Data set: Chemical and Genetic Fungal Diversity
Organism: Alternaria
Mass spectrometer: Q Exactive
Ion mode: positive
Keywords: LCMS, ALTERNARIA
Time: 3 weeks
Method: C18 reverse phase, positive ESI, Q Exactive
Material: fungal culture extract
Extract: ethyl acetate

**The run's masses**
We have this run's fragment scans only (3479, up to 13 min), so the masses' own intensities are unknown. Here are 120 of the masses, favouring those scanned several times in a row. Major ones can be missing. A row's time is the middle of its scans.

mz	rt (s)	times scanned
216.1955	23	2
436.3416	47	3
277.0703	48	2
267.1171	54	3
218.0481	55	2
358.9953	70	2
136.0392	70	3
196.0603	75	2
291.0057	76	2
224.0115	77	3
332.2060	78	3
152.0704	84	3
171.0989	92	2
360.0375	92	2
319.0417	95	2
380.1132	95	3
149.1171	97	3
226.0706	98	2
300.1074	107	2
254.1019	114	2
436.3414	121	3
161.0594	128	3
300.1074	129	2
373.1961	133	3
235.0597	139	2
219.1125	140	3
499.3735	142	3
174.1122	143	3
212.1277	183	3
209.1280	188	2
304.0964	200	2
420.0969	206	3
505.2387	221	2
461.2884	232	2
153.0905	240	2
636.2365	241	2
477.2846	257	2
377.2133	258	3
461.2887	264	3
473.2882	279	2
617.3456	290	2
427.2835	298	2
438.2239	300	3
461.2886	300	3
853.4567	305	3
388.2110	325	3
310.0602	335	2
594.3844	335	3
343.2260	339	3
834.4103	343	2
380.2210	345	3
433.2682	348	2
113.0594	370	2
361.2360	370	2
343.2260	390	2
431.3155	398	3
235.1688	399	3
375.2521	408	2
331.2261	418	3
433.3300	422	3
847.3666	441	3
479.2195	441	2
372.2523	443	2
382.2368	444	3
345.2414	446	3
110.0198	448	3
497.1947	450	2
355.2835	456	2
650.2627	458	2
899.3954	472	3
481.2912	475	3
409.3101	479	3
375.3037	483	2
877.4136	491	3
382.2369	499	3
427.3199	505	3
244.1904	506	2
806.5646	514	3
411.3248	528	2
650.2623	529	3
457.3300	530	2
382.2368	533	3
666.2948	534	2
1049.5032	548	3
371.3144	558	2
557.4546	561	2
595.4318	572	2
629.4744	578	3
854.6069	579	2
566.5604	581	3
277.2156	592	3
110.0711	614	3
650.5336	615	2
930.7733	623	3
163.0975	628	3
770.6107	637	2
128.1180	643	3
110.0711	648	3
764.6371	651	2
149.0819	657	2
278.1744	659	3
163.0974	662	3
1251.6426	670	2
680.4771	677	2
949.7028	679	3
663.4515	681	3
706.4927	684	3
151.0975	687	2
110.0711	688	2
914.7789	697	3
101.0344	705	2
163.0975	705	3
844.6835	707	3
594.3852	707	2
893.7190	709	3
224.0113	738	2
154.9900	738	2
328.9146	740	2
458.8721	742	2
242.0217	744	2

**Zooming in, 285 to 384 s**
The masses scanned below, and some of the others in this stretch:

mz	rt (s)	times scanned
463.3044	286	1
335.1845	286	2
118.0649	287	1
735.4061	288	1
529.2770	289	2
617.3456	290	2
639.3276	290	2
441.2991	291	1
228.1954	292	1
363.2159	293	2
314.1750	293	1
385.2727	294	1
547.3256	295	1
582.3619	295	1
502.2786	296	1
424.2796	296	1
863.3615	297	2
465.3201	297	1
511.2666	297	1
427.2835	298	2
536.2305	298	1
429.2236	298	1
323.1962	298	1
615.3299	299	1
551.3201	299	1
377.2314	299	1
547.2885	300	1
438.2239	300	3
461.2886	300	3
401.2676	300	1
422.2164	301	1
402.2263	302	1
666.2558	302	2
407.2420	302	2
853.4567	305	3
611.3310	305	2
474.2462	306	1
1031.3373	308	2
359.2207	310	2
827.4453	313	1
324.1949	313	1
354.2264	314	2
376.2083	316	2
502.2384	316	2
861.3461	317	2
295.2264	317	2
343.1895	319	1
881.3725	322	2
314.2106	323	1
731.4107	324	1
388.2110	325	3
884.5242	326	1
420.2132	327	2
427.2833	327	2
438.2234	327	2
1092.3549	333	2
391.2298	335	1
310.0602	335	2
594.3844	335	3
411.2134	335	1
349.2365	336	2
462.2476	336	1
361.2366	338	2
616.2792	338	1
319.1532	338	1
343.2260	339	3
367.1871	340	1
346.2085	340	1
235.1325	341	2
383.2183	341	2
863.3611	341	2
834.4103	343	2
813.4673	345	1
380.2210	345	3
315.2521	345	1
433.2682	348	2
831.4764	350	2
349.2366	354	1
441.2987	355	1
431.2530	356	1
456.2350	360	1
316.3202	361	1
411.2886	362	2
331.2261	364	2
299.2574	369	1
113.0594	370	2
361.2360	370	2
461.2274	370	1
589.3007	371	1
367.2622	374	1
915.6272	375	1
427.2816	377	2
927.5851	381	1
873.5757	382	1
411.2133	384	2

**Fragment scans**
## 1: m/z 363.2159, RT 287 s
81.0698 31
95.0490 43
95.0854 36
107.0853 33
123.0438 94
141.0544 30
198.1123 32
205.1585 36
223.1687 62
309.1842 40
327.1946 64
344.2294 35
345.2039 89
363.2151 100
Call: C21H31O5+; most likely C21H30O5 as [M+H]+. No structure assigned.
Chance of each structure for C21H30O5 [M+H]+: Tricycloalternarene K, CC(CCCC(C)C1=CCC2(C)OC3=C(CC12)C(=O)CCC3O)C(=O)O: 8% | CC(CCCC(C)C1=CCC2(C)OC3=C(CC12)C(=O)C(O)CC3)C(=O)O: 4% | CC(C=O)=CCCC(C)C1=CCC(C)(O)C1CC1=C(O)CCC(O)C1=O: 3% | not listed: 85%
Fragment ions: 363.2151: precursor | 327.1946: C21H27O3+ loss of 2 H2O | 309.1842: C21H25O2+ loss of 3 H2O | 223.1687: C14H23O2+ | 205.1585: C14H21O+ | 141.0544: C7H9O3+ | 123.0438: C7H7O2+ | 107.0853: C8H11+ | 95.0854: C7H11+ | 95.0490: C6H7O+ | 81.0698: C6H9+

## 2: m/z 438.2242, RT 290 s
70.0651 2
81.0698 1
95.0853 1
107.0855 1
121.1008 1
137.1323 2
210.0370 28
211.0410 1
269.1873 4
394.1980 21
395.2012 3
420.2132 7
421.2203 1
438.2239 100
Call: C24H33NNaO5+; most likely C24H33NO5 as [M+Na]+. No structure assigned.
Fragment ions: 438.2239: precursor | 420.2132: C24H31NNaO4+ loss of H2O | 394.1980: C22H29NNaO4+ loss of C2H4O | 269.1873: C17H26NaO+ | 210.0370: C7H9NNaO5+ | 137.1323: C10H17+ | 121.1008: C9H13+ | 107.0855: C8H11+ | 95.0853: C7H11+ | 81.0698: C6H9+ | 70.0651: C4H8N+

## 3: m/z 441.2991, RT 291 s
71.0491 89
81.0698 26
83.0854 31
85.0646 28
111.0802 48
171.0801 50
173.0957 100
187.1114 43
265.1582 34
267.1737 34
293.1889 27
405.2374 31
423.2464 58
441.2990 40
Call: Ion formula C28H41O4+; adduct and structure open. Class: Steroids and steroid derivatives.
Fragment ions: 441.2990: precursor | 293.1889: C21H25O+ | 267.1737: C19H23O+ | 265.1582: C19H21O+ | 187.1114: C13H15O+ | 173.0957: C12H13O+ | 171.0801: C12H11O+ | 111.0802: C7H11O+ | 85.0646: C5H9O+ | 83.0854: C6H11+ | 81.0698: C6H9+ | 71.0491: C4H7O+

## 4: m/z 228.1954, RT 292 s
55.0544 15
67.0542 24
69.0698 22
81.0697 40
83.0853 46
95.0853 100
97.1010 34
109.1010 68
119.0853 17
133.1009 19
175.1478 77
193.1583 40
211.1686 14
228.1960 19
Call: Ion formula C13H26NO2+; adduct and structure open. Class: Fatty Acyls.
Fragment ions: 228.1960: precursor | 211.1686: C13H23O2+ loss of NH3 | 193.1583: C13H21O+ loss of H2O + NH3 | 175.1478: C13H19+ loss of 2 H2O + NH3 | 133.1009: C10H13+ | 119.0853: C9H11+ | 109.1010: C8H13+ | 97.1010: C7H13+ | 95.0853: C7H11+ | 83.0853: C6H11+ | 81.0697: C6H9+ | 69.0698: C5H9+ | 67.0542: C5H7+ | 55.0544: C4H7+

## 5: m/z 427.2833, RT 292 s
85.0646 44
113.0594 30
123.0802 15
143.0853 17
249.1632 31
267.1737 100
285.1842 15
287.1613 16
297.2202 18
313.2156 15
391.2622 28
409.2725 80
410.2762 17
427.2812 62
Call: Ion formula C27H39O4+; adduct and structure open. Class: Steroids and steroid derivatives.
Fragment ions: 427.2812: precursor | 409.2725: C27H37O3+ loss of H2O | 391.2622: C27H35O2+ loss of 2 H2O | 313.2156: C21H29O2+ | 297.2202: C21H29O+ | 285.1842: C19H25O2+ | 267.1737: C19H23O+ | 249.1632: C19H21+ | 143.0853: C11H11+ | 123.0802: C8H11O+ | 113.0594: C6H9O2+ | 85.0646: C5H9O+

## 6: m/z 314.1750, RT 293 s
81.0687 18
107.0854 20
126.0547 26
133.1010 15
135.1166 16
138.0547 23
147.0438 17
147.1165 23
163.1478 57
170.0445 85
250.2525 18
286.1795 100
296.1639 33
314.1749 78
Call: Ion formula C19H24NO3+; adduct and structure open.
Fragment ions: 314.1749: precursor | 296.1639: C19H22NO2+ loss of H2O | 286.1795: C18H24NO2+ loss of CO | 163.1478: C12H19+ | 147.1165: C11H15+ | 147.0438: C9H7O2+ | 138.0547: C7H8NO2+ | 135.1166: C10H15+ | 133.1010: C10H13+ | 126.0547: C6H8NO2+ | 107.0854: C8H11+

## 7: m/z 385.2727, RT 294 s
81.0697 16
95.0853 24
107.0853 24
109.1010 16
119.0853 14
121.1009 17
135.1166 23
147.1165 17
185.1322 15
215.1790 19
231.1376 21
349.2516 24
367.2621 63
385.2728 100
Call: Ion formula C25H37O3+; adduct and structure open.
Fragment ions: 385.2728: precursor | 367.2621: C25H35O2+ loss of H2O | 349.2516: C25H33O+ loss of 2 H2O | 231.1376: C15H19O2+ | 215.1790: C16H23+ | 185.1322: C14H17+ | 147.1165: C11H15+ | 135.1166: C10H15+ | 121.1009: C9H13+ | 119.0853: C9H11+ | 109.1010: C8H13+ | 107.0853: C8H11+ | 95.0853: C7H11+ | 81.0697: C6H9+

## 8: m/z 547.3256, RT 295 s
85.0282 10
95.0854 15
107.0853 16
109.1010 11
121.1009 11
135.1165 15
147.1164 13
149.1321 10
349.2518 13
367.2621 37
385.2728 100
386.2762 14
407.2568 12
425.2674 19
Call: C31H47O8+; most likely C31H46O8 as [M+H]+. No structure assigned.
Fragment ions: 425.2674: C27H37O4+ | 385.2728: C25H37O3+ | 367.2621: C25H35O2+ | 349.2518: C25H33O+ | 149.1321: C11H17+ | 147.1164: C11H15+ | 135.1165: C10H15+ | 121.1009: C9H13+ | 109.1010: C8H13+ | 107.0853: C8H11+ | 95.0854: C7H11+ | 85.0282: C4H5O2+

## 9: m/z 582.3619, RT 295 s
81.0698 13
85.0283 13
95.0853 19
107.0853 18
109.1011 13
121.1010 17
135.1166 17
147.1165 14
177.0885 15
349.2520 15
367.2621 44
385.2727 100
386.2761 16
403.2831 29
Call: C31H52NO9+; most likely C31H48O9 as [M+NH4]+. No structure assigned.
Fragment ions: 403.2831: C25H39O4+ | 385.2727: C25H37O3+ | 147.1165: C11H15+ | 135.1166: C10H15+ | 121.1010: C9H13+ | 109.1011: C8H13+ | 107.0853: C8H11+ | 95.0853: C7H11+ | 85.0283: C4H5O2+ | 81.0698: C6H9+

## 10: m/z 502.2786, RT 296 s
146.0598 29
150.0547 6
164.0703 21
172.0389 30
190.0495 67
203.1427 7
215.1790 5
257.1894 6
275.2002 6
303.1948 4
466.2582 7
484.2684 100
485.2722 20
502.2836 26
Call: Ion formula C28H40NO7+; adduct and structure open.
Fragment ions: 502.2836: precursor | 484.2684: C28H38NO6+ loss of H2O | 466.2582: C28H36NO5+ loss of 2 H2O | 275.2002: C18H27O2+ | 257.1894: C18H25O+ | 215.1790: C16H23+ | 203.1427: C14H19O+ | 190.0495: C10H8NO3+ | 172.0389: C10H6NO2+ | 164.0703: C9H10NO2+ | 150.0547: C8H8NO2+ | 146.0598: C9H8NO+

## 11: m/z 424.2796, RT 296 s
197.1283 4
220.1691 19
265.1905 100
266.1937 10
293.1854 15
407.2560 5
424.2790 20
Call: C22H38N3O5+; most likely C22H37N3O5 as [M+H]+. No structure assigned. Class: Carboxylic acids and derivatives.
Fragment ions: 424.2790: precursor | 293.1854: C16H25N2O3+ | 265.1905: C15H25N2O2+ | 220.1691: C14H22NO+ | 197.1283: C10H17N2O2+

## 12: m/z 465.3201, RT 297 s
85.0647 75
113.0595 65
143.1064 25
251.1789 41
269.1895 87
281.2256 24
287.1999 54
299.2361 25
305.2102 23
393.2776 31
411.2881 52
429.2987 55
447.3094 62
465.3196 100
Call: C27H45O6+; most likely C27H44O6 as [M+H]+. No structure assigned.
Fragment ions: 465.3196: precursor | 447.3094: C27H43O5+ loss of H2O | 429.2987: C27H41O4+ loss of 2 H2O | 411.2881: C27H39O3+ loss of 3 H2O | 393.2776: C27H37O2+ | 305.2102: C19H29O3+ | 299.2361: C21H31O+ | 287.1999: C19H27O2+ | 251.1789: C19H23+ | 143.1064: C8H15O2+ | 113.0595: C6H9O2+ | 85.0647: C5H9O+

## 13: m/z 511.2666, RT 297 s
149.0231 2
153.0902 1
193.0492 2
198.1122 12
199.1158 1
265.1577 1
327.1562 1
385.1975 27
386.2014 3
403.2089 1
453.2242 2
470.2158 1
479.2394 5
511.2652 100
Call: C28H40NaO7+; most likely C28H40O7 as [M+Na]+. No structure assigned.
Fragment ions: 511.2652: precursor | 479.2394: C27H36NaO6+ loss of CH4O | 453.2242: C25H34NaO6+ loss of C3H6O | 403.2089: C21H32NaO6+ | 385.1975: C21H30NaO5+ | 327.1562: C18H24NaO4+ | 193.0492: C10H9O4+ | 153.0902: C9H13O2+ | 149.0231: C8H5O3+

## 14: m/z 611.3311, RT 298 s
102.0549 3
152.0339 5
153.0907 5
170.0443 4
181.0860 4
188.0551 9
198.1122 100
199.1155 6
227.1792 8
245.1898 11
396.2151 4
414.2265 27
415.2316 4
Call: Tentative composition C34H47N2O8+.
Fragment ions: 414.2265: C24H32NO5+ | 396.2151: C24H30NO4+ | 245.1898: C17H25O+ | 227.1792: C17H23+ | 198.1122: C10H16NO3+ | 188.0551: C7H10NO5+ | 181.0860: C10H13O3+ | 153.0907: C9H13O2+ | 152.0339: C7H6NO3+

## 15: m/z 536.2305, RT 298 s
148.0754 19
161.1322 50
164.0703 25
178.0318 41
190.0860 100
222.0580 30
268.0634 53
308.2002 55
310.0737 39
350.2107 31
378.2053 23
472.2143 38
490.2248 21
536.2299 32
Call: Tentative composition C27H38NO8S+.
Fragment ions: 536.2299: precursor | 490.2248: C26H36NO6S+ loss of CH2O2 | 472.2143: C26H34NO5S+ loss of CH2O2 + H2O | 378.2053: C24H28NO3+ | 350.2107: C23H28NO2+ | 310.0737: C14H16NO5S+ | 308.2002: C21H26NO+ | 268.0634: C12H14NO4S+ | 222.0580: C11H12NO2S+ | 190.0860: C11H12NO2+ | 178.0318: C9H8NOS+ | 164.0703: C9H10NO2+ | 161.1322: C12H17+ | 148.0754: C9H10NO+

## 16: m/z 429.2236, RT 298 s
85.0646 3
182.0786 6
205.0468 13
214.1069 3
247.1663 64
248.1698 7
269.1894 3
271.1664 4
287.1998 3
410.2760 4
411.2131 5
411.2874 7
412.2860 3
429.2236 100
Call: Tentative composition C23H34NaO6+.
Fragment ions: 429.2236: precursor | 411.2131: C23H32NaO5+ loss of H2O | 287.1998: C19H27O2+ | 271.1664: C16H24NaO2+ | 269.1894: C19H25O+ | 247.1663: C14H24NaO2+ | 205.0468: C9H10NaO4+ | 85.0646: C5H9O+

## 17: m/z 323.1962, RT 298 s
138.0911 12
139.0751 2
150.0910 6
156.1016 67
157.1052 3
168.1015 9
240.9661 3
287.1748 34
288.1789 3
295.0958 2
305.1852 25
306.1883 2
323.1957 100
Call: Tentative composition C17H27N2O4+.
Fragment ions: 323.1957: precursor | 305.1852: C17H25N2O3+ loss of H2O | 287.1748: C17H23N2O2+ loss of 2 H2O | 168.1015: C9H14NO2+ | 156.1016: C8H14NO2+ | 150.0910: C9H12NO+ | 138.0911: C8H12NO+

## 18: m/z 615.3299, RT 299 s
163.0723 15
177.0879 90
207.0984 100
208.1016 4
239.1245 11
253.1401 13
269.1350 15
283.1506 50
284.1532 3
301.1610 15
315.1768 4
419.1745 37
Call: No annotation.

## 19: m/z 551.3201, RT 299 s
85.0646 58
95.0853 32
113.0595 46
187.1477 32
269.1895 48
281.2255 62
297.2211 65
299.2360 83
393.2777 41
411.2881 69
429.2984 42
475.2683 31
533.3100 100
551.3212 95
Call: Ion formula C30H47O9+; adduct and structure open.
Fragment ions: 551.3212: precursor | 533.3100: C30H45O8+ loss of H2O | 475.2683: C27H39O7+ loss of C3H8O2 | 429.2984: C27H41O4+ | 411.2881: C27H39O3+ | 393.2777: C27H37O2+ | 299.2360: C21H31O+ | 297.2211: C21H29O+ | 281.2255: C21H29+ | 269.1895: C19H25O+ | 187.1477: C14H19+ | 113.0595: C6H9O2+ | 95.0853: C7H11+ | 85.0646: C5H9O+

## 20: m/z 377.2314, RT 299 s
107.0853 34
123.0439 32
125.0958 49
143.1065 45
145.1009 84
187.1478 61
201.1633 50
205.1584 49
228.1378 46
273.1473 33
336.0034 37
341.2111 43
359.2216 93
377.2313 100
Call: Ion formula C22H33O5+; adduct and structure open. Class: Prenol lipids.
Fragment ions: 377.2313: precursor | 359.2216: C22H31O4+ loss of H2O | 341.2111: C22H29O3+ loss of 2 H2O | 273.1473: C17H21O3+ | 205.1584: C14H21O+ | 201.1633: C15H21+ | 187.1478: C14H19+ | 145.1009: C11H13+ | 143.1065: C8H15O2+ | 125.0958: C8H13O+ | 123.0439: C7H7O2+ | 107.0853: C8H11+

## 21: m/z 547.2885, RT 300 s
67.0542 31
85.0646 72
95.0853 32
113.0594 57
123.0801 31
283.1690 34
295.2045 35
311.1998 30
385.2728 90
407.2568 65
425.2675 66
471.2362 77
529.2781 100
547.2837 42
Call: Ion formula C30H43O9+; adduct and structure open.
Fragment ions: 547.2837: precursor | 529.2781: C30H41O8+ loss of H2O | 471.2362: C27H35O7+ loss of C3H8O2 | 425.2675: C27H37O4+ | 407.2568: C27H35O3+ | 385.2728: C25H37O3+ | 311.1998: C21H27O2+ | 295.2045: C21H27O+ | 283.1690: C19H23O2+ | 123.0801: C8H11O+ | 113.0594: C6H9O2+ | 95.0853: C7H11+ | 85.0646: C5H9O+ | 67.0542: C5H7+

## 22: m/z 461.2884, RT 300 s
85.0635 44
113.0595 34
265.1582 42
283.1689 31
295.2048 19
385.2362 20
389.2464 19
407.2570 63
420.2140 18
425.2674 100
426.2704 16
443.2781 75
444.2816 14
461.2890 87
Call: C27H41O6+; most likely C27H40O6 as [M+H]+. No structure assigned.
Fragment ions: 461.2890: precursor | 443.2781: C27H39O5+ loss of H2O | 425.2674: C27H37O4+ loss of 2 H2O | 407.2570: C27H35O3+ loss of 3 H2O | 389.2464: C27H33O2+ | 385.2362: C24H33O4+ loss of C3H8O2 | 295.2048: C21H27O+ | 283.1689: C19H23O2+ | 113.0595: C6H9O2+

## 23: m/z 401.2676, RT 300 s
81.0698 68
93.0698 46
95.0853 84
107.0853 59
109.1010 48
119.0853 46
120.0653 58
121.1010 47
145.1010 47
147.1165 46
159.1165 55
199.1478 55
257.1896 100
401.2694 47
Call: Ion formula C25H37O4+; adduct and structure open.
Fragment ions: 401.2694: precursor | 257.1896: C18H25O+ | 199.1478: C15H19+ | 159.1165: C12H15+ | 147.1165: C11H15+ | 145.1010: C11H13+ | 121.1010: C9H13+ | 119.0853: C9H11+ | 109.1010: C8H13+ | 107.0853: C8H11+ | 95.0853: C7H11+ | 93.0698: C7H9+ | 81.0698: C6H9+

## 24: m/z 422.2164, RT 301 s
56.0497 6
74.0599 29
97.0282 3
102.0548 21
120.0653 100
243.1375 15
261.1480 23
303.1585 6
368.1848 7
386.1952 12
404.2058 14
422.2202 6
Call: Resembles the [M+H]+ spectrum of 3-hydroxynonanoyl threonine (CCCCCCC(O)CC(=O)NC(C(=O)O)C(C)O, m/z 276.1805); the precursor differs by +C9H6O2. So [M+H]+ of C22H31NO7. The formula is firmer than the structure.
Fragment ions: 422.2202: precursor | 404.2058: C22H30NO6+ loss of H2O | 386.1952: C22H28NO5+ loss of 2 H2O | 243.1375: C16H19O2+ | 120.0653: C4H10NO3+ | 102.0548: C4H8NO2+ | 74.0599: C3H8NO+ | 56.0497: C3H6N+

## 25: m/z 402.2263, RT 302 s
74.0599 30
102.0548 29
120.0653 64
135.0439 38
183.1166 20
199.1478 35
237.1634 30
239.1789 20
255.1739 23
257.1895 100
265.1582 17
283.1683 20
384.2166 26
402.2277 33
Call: Ion formula C23H32NO5+; adduct and structure open.
Fragment ions: 402.2277: precursor | 384.2166: C23H30NO4+ loss of H2O | 283.1683: C19H23O2+ | 265.1582: C19H21O+ | 257.1895: C18H25O+ | 255.1739: C18H23O+ | 239.1789: C18H23+ | 237.1634: C18H21+ | 199.1478: C15H19+ | 183.1166: C14H15+ | 135.0439: C8H7O2+ | 120.0653: C4H10NO3+ | 102.0548: C4H8NO2+ | 74.0599: C3H8NO+

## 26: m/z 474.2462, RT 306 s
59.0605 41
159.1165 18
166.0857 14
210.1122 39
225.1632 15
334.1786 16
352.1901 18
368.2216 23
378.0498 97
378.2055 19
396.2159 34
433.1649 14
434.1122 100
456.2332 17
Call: By mass alone: 159.1165 C12H15+, 59.0605 C2H7N2+.

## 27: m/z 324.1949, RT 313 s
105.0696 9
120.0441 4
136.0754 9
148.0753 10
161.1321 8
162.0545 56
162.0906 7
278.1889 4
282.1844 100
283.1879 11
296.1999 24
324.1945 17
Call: Ion formula C21H26NO2+; adduct and structure open.
Fragment ions: 324.1945: precursor | 296.1999: C20H26NO+ loss of CO | 282.1844: C19H24NO+ loss of C2H2O | 162.0906: C10H12NO+ | 162.0545: C9H8NO2+ | 161.1321: C12H17+ | 148.0753: C9H10NO+ | 136.0754: C8H10NO+ | 120.0441: C7H6NO+ | 105.0696: C8H9+

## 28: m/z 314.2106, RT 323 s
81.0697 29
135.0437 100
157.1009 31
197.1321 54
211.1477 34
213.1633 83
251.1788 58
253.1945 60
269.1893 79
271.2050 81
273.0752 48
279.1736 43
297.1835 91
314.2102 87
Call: Ion formula C20H28NO2+; adduct and structure open.
Fragment ions: 314.2102: precursor | 297.1835: C20H25O2+ loss of NH3 | 279.1736: C20H23O+ loss of H2O + NH3 | 271.2050: C19H27O+ loss of HNCO | 269.1893: C19H25O+ loss of CH3NO | 253.1945: C19H25+ loss of CH3NO2 | 251.1788: C19H23+ loss of CH5NO2 | 213.1633: C16H21+ | 211.1477: C16H19+ | 197.1321: C15H17+ | 157.1009: C12H13+ | 135.0437: C8H7O2+ | 81.0697: C6H9+

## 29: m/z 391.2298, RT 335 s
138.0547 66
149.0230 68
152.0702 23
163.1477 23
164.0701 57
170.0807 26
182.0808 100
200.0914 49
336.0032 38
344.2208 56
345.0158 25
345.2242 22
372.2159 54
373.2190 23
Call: By mass alone: 170.0807 C8H12NO3+, 163.1477 C12H19+, 152.0702 C8H10NO2+, 138.0547 C7H8NO2+.

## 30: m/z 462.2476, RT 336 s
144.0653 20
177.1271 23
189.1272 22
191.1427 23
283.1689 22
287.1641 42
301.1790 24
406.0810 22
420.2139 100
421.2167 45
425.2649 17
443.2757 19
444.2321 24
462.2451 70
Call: By mass alone: 144.0653 C6H10NO3+.

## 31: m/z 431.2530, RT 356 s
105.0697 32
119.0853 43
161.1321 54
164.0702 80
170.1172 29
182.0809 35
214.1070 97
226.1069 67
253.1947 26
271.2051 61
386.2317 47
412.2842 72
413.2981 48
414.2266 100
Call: Ion formula C24H35N2O5+; adduct and structure open.
Fragment ions: 414.2266: C24H32NO5+ loss of NH3 | 386.2317: C23H32NO4+ loss of CH3NO | 271.2051: C19H27O+ | 253.1947: C19H25+ | 226.1069: C11H16NO4+ | 214.1070: C10H16NO4+ | 182.0809: C9H12NO3+ | 170.1172: C9H16NO2+ | 164.0702: C9H10NO2+ | 161.1321: C12H17+ | 119.0853: C9H11+ | 105.0697: C8H9+

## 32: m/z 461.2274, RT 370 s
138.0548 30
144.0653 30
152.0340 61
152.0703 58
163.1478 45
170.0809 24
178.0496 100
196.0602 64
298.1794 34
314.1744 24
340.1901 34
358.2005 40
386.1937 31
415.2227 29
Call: Tentative composition C24H33N2O7+.
Fragment ions: 415.2227: C23H31N2O5+ loss of CH2O2 | 358.2005: C21H28NO4+ | 340.1901: C21H26NO3+ | 314.1744: C19H24NO3+ | 298.1794: C19H24NO2+ | 196.0602: C9H10NO4+ | 178.0496: C9H8NO3+ | 170.0809: C8H12NO3+ | 163.1478: C12H19+ | 152.0703: C8H10NO2+ | 152.0340: C7H6NO3+ | 144.0653: C6H10NO3+ | 138.0548: C7H8NO2+

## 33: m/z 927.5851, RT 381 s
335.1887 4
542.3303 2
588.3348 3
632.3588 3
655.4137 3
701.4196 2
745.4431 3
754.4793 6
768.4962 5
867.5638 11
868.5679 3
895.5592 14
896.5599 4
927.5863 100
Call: Precursor loses CH4O to 895.5592, C2H4O2 to 867.5638.

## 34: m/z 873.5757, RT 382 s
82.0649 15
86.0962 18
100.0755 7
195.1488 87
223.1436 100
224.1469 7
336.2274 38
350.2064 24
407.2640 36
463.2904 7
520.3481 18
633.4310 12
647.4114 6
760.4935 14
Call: By mass alone: 100.0755 C5H10NO+, 86.0962 C5H12N+, 82.0649 C5H8N+. Commonly read as 86.0962 (leucine or isoleucine immonium), though other structures fit.

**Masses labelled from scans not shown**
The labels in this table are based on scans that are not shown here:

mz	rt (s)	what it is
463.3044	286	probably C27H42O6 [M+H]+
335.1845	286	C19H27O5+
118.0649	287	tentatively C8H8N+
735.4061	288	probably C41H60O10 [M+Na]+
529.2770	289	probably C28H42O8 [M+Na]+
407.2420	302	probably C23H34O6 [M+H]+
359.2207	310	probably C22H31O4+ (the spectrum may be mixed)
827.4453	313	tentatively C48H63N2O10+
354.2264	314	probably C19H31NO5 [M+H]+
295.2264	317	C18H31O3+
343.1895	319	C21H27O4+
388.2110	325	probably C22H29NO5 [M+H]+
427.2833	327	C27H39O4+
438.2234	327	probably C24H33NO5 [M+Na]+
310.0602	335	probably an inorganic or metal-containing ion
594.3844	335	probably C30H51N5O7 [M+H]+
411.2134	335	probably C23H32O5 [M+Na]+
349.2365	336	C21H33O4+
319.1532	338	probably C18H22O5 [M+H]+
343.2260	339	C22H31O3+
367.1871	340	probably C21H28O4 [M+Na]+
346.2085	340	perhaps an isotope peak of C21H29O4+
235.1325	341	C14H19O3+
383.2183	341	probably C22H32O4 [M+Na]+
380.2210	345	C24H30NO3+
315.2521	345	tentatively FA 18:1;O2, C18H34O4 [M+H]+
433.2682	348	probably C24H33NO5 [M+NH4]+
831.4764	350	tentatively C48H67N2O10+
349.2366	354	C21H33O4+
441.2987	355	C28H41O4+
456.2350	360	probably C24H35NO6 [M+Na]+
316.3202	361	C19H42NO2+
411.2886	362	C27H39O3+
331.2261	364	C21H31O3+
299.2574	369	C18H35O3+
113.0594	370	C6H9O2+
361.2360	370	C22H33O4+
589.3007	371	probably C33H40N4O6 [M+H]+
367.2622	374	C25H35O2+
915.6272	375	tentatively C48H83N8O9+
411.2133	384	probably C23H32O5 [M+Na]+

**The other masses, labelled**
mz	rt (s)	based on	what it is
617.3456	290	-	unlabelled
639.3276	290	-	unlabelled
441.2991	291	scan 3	C28H41O4+
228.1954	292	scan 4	C13H26NO2+
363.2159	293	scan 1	probably C21H30O5 [M+H]+
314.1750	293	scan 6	C19H24NO3+
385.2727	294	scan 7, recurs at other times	C25H37O3+ (perhaps background, or a peak's tail)
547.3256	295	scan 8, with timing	probably [M+H-H2O]+ of the molecule that gives 582.3619 (C31H48O9)
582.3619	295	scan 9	probably C31H48O9 [M+NH4]+
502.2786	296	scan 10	C28H40NO7+
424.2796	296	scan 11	probably C22H37N3O5 [M+H]+
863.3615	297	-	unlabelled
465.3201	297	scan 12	probably C27H44O6 [M+H]+
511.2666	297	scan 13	probably C28H40O7 [M+Na]+
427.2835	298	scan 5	C27H39O4+
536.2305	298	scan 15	tentatively C27H38NO8S+
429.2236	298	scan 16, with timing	probably [M+Na]+ of the molecule that gives 407.2420 (C23H34O6)
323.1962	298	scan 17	tentatively C17H27N2O4+
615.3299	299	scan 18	unlabelled
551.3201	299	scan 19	C30H47O9+
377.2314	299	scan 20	C22H33O5+
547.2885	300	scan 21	C30H43O9+
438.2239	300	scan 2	probably C24H33NO5 [M+Na]+
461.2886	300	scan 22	probably C27H40O6 [M+H]+
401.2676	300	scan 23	C25H37O4+
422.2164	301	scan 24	probably C22H31NO7 [M+H]+
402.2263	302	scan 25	C23H32NO5+
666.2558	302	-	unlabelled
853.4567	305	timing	probably [2M+Na]+ of the molecule that gives 438.2239 (C24H33NO5)
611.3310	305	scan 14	tentatively C34H47N2O8+
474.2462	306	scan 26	unlabelled
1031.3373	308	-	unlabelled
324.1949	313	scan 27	C21H26NO2+
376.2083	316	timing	probably [M+Na]+ of the molecule that gives 354.2264 (C19H31NO5)
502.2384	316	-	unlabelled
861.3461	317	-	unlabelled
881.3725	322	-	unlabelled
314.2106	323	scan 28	C20H28NO2+
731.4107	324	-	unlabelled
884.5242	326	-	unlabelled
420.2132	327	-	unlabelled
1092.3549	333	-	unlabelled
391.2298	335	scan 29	unlabelled
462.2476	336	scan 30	unlabelled
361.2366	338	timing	probably [M+H]+ of the molecule that gives 383.2183 (C22H32O4)
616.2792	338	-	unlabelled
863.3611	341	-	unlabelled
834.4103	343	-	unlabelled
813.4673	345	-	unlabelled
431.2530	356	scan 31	C24H35N2O5+
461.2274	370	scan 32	tentatively C24H33N2O7+
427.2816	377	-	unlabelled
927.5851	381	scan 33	unlabelled
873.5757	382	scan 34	unlabelled

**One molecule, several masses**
- At 295 s, 2 masses probably come from one molecule, C31H48O9: 582.3619 [M+NH4]+ and 547.3256 [M+H-H2O]+.
- At 300 s, 2 masses probably come from one molecule, C24H33NO5: 438.2239 [M+Na]+ and 853.4567 [2M+Na]+.
- At 302 s, 2 masses probably come from one molecule, C23H34O6: 407.2420 [M+H]+ and 429.2236 [M+Na]+.
- At 314 s, 2 masses probably come from one molecule, C19H31NO5: 354.2264 [M+H]+ and 376.2083 [M+Na]+.
- At 341 s, 2 masses probably come from one molecule, C22H32O4: 383.2183 [M+Na]+ and 361.2366 [M+H]+.